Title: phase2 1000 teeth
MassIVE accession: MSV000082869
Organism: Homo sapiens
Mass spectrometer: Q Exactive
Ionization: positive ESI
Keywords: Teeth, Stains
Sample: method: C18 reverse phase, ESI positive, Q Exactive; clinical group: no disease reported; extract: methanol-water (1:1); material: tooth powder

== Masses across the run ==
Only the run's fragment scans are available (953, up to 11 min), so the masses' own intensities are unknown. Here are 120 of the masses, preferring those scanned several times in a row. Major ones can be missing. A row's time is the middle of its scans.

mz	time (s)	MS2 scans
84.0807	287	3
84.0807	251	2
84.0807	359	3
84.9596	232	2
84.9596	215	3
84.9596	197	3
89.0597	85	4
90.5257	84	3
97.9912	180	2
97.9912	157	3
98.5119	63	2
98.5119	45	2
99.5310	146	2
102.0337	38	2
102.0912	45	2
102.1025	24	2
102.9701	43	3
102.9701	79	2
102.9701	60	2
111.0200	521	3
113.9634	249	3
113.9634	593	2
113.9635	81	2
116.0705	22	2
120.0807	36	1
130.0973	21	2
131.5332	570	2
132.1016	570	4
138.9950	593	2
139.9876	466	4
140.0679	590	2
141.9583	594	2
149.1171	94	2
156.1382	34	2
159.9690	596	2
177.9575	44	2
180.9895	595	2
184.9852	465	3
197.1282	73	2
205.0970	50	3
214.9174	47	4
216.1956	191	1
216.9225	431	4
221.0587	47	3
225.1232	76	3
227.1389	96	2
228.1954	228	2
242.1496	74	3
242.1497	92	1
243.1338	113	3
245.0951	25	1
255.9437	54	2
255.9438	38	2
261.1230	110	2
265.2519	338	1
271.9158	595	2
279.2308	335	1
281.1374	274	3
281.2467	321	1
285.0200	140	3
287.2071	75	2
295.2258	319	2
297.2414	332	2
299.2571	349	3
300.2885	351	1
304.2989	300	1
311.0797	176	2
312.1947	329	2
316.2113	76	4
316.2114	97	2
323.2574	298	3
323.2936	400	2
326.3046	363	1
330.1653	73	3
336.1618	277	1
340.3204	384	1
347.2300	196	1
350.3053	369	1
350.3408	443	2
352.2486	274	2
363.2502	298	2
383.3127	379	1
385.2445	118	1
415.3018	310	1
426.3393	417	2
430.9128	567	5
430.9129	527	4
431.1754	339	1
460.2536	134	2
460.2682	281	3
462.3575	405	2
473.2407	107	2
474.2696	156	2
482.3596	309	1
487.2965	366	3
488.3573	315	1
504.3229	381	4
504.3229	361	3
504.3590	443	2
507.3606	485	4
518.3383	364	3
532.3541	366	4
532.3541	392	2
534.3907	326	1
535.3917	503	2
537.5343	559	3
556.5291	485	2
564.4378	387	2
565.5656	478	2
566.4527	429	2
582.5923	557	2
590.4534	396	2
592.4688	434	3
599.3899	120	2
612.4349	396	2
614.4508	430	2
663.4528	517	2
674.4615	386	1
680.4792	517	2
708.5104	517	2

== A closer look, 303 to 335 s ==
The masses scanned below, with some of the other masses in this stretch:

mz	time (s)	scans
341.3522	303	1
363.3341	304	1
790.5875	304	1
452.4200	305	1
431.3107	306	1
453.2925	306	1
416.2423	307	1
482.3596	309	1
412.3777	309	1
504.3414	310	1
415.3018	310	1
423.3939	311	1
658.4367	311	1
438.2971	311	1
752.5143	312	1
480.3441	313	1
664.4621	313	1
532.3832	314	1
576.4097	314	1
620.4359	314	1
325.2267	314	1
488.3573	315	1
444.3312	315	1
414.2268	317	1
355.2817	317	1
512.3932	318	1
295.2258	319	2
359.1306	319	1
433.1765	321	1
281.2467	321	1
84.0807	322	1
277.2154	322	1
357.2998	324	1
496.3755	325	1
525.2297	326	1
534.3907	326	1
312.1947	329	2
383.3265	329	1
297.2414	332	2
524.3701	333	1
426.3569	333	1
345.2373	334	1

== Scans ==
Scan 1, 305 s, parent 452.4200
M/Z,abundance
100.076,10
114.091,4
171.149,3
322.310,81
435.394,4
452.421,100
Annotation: Likely formula C27H53N3O2 ([M+H]+, ion C27H54N3O2+). Class: Carboxylic acids and derivatives.
Peaks: 100.076: C5H10NO+; 114.091: C6H12NO+; 322.310: C21H40NO+; 435.394: C27H51N2O2+; 452.421: precursor

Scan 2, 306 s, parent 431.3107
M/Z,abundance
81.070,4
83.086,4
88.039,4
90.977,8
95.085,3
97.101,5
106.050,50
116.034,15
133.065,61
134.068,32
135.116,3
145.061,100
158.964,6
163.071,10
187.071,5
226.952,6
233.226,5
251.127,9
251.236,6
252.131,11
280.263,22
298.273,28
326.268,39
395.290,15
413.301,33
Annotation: Likely formula C22H42N2O6 ([M+H]+, ion C22H43N2O6+).
Peaks: 88.039: C3H6NO2+; 97.101: C7H13+; 106.050: C3H8NO3+; 116.034: C4H6NO3+; 133.065: C9H9O+; 145.061: C5H9N2O3+; 163.071: C5H11N2O4+; 187.071: C7H11N2O4+; 233.226: C17H29+; 251.236: C17H31O+; 280.263: C18H34NO+; 298.273: C18H36NO2+; 326.268: C19H36NO3+; 395.290: C22H39N2O4+; 413.301: C22H41N2O5+

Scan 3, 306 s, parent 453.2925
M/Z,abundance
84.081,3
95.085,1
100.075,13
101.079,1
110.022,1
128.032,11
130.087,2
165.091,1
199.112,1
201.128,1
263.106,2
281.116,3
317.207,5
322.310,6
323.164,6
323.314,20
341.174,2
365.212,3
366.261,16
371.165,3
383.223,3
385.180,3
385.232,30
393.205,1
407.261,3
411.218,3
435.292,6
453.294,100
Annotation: Elutes with scan 2, and the two masses fit one molecule, C22H42N2O6, as [M+H]+ there and [M+Na]+ here. That would make the ion C22H42N2NaO6+.
Peaks: 84.081: C5H10N+; 95.085: C7H11+; 100.075: C5H10NO+; 128.032: C3H7NNaO3+; 130.087: C6H12NO2+; 165.091: C10H13O2+; 201.128: C14H17O+; 322.310: C21H40NO+; 366.261: C19H37NNaO4+; 385.232: C17H34N2NaO6+; 453.294: precursor

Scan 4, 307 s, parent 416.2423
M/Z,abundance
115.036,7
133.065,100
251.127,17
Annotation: Likely formula C24H30O5 ([M+NH4]+, ion C24H34NO5+).
Peaks: 133.065: C9H9O+; 251.127: C14H19O4+

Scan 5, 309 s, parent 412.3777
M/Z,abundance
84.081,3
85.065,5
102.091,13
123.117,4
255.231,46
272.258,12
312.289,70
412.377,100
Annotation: Likely formula C25H49NO3 ([M+H]+, ion C25H50NO3+). Class: Fatty Acyls.
Candidates for C25H49NO3 [M+H]+, with the chance of each: 18% CCCCCCCCCCCCCC(=O)OCCN1C(C)(C)CC(O)CC1(C)C (in silico); 82% not listed
Peaks: 85.065: C5H9O+; 102.091: C5H12NO+; 123.117: C9H15+; 255.231: C16H31O2+; 272.258: C16H34NO2+; 312.289: C19H38NO2+; 412.377: precursor

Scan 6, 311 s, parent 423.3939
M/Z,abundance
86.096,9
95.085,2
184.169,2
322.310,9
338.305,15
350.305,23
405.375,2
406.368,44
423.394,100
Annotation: Ion formula probably C26H51N2O2+.
Peaks: 86.096: C5H12N+; 95.085: C7H11+; 184.169: C11H22NO+; 322.310: C21H40NO+; 338.305: C21H40NO2+; 350.305: C22H40NO2+; 406.368: C26H48NO2+; 423.394: precursor

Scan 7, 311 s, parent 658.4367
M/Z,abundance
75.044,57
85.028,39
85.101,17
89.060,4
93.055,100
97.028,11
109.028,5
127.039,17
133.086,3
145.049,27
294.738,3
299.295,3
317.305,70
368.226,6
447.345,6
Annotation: Ion formula probably C31H64NO13+.
Peaks: 75.044: C3H7O2+; 85.028: C4H5O2+; 85.101: C6H13+; 93.055: C3H9O3+; 97.028: C5H5O2+; 109.028: C6H5O2+; 127.039: C6H7O3+; 145.049: C6H9O4+; 317.305: C19H41O3+; 368.226: C16H34NO8+; 447.345: C28H47O4+

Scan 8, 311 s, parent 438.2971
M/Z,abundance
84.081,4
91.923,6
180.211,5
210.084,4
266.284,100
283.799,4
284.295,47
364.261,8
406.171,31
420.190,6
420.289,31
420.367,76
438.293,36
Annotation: Likely the lipid LPE O-16:1 (C21H44NO6P, [M+H]+).
Peaks: 84.081: C5H10N+; 266.284: C18H36N+; 284.295: C18H38NO+; 364.261: C18H39NO4P+; 420.289: C21H43NO5P+; 438.293: precursor

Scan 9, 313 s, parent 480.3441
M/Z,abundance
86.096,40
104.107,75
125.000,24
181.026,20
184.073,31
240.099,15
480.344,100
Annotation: Ion formula C24H51NO6P+; adduct and structure open.
Peaks: 86.096: C5H12N+; 104.107: C5H14NO+; 125.000: C2H6O4P+; 181.026: C5H10O5P+; 184.073: C5H15NO4P+; 240.099: C8H19NO5P+; 480.344: precursor

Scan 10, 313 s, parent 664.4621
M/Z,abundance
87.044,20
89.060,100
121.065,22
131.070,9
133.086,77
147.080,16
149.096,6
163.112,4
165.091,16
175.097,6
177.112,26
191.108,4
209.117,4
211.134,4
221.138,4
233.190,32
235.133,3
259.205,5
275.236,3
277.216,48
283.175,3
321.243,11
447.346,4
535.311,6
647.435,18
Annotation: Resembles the [M+NH4]+ spectrum of Nonoxynol-9 (CCCCCCCCCc1ccc(OCCOCCOCCOCCOCCOCCOCCOCCOCCO)cc1, m/z 634.4525); the precursor differs by +CH2O. Likely C34H62O11, observed as [M+NH4]+. The formula is firmer than the structure.
Peaks: 87.044: C4H7O2+; 89.060: C4H9O2+; 121.065: C8H9O+; 131.070: C6H11O3+; 133.086: C6H13O3+; 147.080: C10H11O+; 149.096: C10H13O+; 163.112: C11H15O+; 165.091: C10H13O2+; 175.097: C8H15O4+; 177.112: C8H17O4+; 209.117: C12H17O3+; 221.138: C10H21O5+; 277.216: C18H29O2+; 321.243: C20H33O3+; 647.435: C34H63O11+

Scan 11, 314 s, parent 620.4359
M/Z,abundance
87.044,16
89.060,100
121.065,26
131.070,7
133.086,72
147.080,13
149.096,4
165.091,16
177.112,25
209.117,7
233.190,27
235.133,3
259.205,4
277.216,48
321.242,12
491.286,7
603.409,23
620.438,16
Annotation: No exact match. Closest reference: Nonoxynol-9, CCCCCCCCCc1ccc(OCCOCCOCCOCCOCCOCCOCCOCCOCCO)cc1 ([M+NH4]+ 634.4525), shifted by -14.0157 (-CH2). Ion C32H62NO10+, neutral C32H58O10. Probably one CH2 fewer (demethylated form or lower homolog); the site is not known. The link is tentative.
Peaks: 87.044: C4H7O2+; 89.060: C4H9O2+; 121.065: C8H9O+; 131.070: C6H11O3+; 133.086: C6H13O3+; 147.080: C10H11O+; 149.096: C10H13O+; 165.091: C10H13O2+; 177.112: C8H17O4+; 209.117: C12H17O3+; 233.190: C16H25O+; 259.205: C18H27O+; 277.216: C18H29O2+; 321.242: C20H33O3+; 491.286: C24H43O10+; 603.409: C32H59O10+; 620.438: precursor

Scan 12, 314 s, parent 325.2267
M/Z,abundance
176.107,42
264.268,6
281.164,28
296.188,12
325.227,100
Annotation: Ion formula C21H29N2O+; adduct and structure open. Class: Benzene and substituted derivatives.
Peaks: 176.107: C11H14NO+; 281.164: C18H21N2O+; 296.188: C19H24N2O+•; 325.227: precursor

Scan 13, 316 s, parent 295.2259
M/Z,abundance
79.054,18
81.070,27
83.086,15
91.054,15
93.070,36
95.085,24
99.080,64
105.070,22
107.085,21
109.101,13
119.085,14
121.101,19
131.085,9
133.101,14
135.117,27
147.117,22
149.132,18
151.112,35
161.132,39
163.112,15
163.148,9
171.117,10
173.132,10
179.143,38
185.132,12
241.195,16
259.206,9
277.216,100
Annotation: Likely formula C18H30O3 ([M+H]+, ion C18H31O3+).
Peaks: 79.054: C6H7+; 81.070: C6H9+; 83.086: C6H11+; 91.054: C7H7+; 93.070: C7H9+; 95.085: C7H11+; 99.080: C6H11O+; 105.070: C8H9+; 107.085: C8H11+; 109.101: C8H13+; 119.085: C9H11+; 121.101: C9H13+; 131.085: C10H11+; 133.101: C10H13+; 135.117: C10H15+; 147.117: C11H15+; 149.132: C11H17+; 151.112: C10H15O+; 161.132: C12H17+; 163.112: C11H15O+; 163.148: C12H19+; 179.143: C12H19O+; 241.195: C18H25+; 259.206: C18H27O+; 277.216: C18H29O2+

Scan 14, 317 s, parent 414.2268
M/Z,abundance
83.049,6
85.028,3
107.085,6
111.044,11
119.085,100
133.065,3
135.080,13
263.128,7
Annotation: Ion formula C24H32NO5+; adduct and structure open.
Peaks: 83.049: C5H7O+; 107.085: C8H11+; 111.044: C6H7O2+; 119.085: C9H11+; 135.080: C9H11O+; 263.128: C15H19O4+

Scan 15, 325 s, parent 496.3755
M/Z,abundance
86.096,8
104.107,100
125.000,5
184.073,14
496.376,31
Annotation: Likely the lipid LPC O-17:0 (C25H54NO6P, [M+H]+).
Peaks: 86.096: C5H12N+; 104.107: C5H14NO+; 125.000: C2H6O4P+; 184.073: C5H15NO4P+; 496.376: precursor

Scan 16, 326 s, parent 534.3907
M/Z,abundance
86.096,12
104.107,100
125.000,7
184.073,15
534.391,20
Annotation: Ion formula C28H57NO6P+; adduct and structure open. Class: Glycerophospholipids.
Peaks: 86.096: C5H12N+; 104.107: C5H14NO+; 125.000: C2H6O4P+; 184.073: C5H15NO4P+; 534.391: precursor

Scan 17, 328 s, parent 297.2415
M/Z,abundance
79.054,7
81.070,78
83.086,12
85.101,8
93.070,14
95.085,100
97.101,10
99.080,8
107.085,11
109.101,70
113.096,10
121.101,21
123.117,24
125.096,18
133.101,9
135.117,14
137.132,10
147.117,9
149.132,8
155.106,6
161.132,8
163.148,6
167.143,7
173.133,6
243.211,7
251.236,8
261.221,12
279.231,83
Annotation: Ion formula C18H33O3+; adduct and structure open.
Peaks: 79.054: C6H7+; 81.070: C6H9+; 83.086: C6H11+; 85.101: C6H13+; 93.070: C7H9+; 95.085: C7H11+; 97.101: C7H13+; 99.080: C6H11O+; 107.085: C8H11+; 109.101: C8H13+; 113.096: C7H13O+; 121.101: C9H13+; 123.117: C9H15+; 125.096: C8H13O+; 133.101: C10H13+; 135.117: C10H15+; 137.132: C10H17+; 147.117: C11H15+; 149.132: C11H17+; 155.106: C9H15O2+; 161.132: C12H17+; 163.148: C12H19+; 167.143: C11H19O+; 243.211: C18H27+; 251.236: C17H31O+; 261.221: C18H29O+; 279.231: C18H31O2+

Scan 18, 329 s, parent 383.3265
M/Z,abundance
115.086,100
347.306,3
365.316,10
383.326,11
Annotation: Likely formula C22H42N2O3 ([M+H]+, ion C22H43N2O3+). Class: Carboxylic acids and derivatives.
Candidates for C22H42N2O3 [M+H]+, with the chance of each: 22% CCCCCCCCCCCCCCC(O)CC(=O)NC1CCCNC1=O (in silico); 78% not listed
Peaks: 115.086: C5H11N2O+; 365.316: C22H41N2O2+; 383.326: precursor

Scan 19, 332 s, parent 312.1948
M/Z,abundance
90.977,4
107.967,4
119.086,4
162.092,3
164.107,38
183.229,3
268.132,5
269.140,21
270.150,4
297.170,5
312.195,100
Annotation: Ion formula probably C20H26NO2+.
Candidates for C20H25NO2 [M+H]+, with the chance of each: 11% CC1=CC(=O)C(C(C)C)=CC1=Nc1cc(C(C)C)c(O)cc1C; 89% not listed
Peaks: 119.086: C9H11+; 162.092: C10H12NO+; 164.107: C10H14NO+; 268.132: C17H18NO2+; 269.140: C17H19NO2+•; 270.150: C17H20NO2+; 312.195: precursor

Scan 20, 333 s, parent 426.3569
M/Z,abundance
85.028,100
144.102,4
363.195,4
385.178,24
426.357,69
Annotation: CAR 18:1, C25H47NO4, [M+H]+; acylcarnitine by its class-specific fragments.
Peaks: 85.028: C4H5O2+; 144.102: C7H14NO2+; 426.357: precursor

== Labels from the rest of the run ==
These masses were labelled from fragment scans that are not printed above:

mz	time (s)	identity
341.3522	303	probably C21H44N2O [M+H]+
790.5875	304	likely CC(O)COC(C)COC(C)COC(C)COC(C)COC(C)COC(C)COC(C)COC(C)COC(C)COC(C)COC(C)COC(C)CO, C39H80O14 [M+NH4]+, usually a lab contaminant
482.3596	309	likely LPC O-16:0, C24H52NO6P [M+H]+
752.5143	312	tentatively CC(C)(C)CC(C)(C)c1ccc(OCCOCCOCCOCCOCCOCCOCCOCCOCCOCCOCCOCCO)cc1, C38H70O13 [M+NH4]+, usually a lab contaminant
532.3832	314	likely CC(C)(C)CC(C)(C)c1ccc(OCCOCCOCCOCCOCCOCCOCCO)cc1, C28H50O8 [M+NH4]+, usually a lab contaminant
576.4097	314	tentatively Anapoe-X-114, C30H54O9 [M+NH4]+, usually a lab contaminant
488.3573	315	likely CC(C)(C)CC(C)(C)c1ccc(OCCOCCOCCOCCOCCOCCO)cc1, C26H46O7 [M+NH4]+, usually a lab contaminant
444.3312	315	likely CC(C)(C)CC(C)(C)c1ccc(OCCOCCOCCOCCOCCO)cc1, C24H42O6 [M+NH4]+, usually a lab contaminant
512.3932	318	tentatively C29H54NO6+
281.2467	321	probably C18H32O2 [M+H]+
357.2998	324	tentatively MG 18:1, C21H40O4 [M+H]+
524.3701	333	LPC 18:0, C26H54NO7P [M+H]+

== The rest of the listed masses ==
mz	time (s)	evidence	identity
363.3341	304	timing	probably [M+Na]+ of the molecule that gives 341.3522 (C21H44N2O)
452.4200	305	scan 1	probably C27H53N3O2 [M+H]+
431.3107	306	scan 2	probably C22H42N2O6 [M+H]+
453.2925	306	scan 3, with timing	probably [M+Na]+ of the molecule that gives 431.3107 (C22H42N2O6)
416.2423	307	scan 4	probably C24H30O5 [M+NH4]+
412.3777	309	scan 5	probably C25H49NO3 [M+H]+
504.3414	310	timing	probably [M+Na]+ of the molecule that gives 482.3596 (likely LPC O-16:0)
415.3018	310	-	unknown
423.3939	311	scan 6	tentatively C26H51N2O2+
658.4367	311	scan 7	tentatively C31H64NO13+
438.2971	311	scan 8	likely LPE O-16:1, C21H44NO6P [M+H]+
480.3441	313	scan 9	C24H51NO6P+
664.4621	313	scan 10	probably C34H62O11 [M+NH4]+, in a PEG-type series, so probably a contaminant
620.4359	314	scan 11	probably C32H58O10 [M+NH4]+, in a PEG-type series, so probably a contaminant
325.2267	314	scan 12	C21H29N2O+
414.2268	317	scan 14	C24H32NO5+
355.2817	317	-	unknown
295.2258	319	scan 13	probably C18H30O3 [M+H]+
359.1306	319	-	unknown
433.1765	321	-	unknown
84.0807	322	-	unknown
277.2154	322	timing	probably [M+H-H2O]+ of the molecule that gives 295.2258 (C18H30O3)
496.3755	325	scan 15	likely LPC O-17:0, C25H54NO6P [M+H]+
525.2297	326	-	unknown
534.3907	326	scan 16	C28H57NO6P+
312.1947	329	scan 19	tentatively C20H26NO2+
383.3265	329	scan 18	probably C22H42N2O3 [M+H]+
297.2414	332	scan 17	C18H33O3+
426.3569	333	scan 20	CAR 18:1, C25H47NO4 [M+H]+
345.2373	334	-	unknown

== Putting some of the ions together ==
- At 303 s, 2 masses probably come from one molecule, C21H44N2O: 341.3522 [M+H]+ and 363.3341 [M+Na]+.
- At 306 s, 2 masses probably come from one molecule, C22H42N2O6: 431.3107 [M+H]+ and 453.2925 [M+Na]+.
- At 309 s, 2 masses probably come from one molecule, likely LPC O-16:0 (C24H52NO6P): 482.3596 [M+H]+ and 504.3414 [M+Na]+.
- At 319 s, 2 masses probably come from one molecule, C18H30O3: 295.2258 [M+H]+ and 277.2154 [M+H-H2O]+.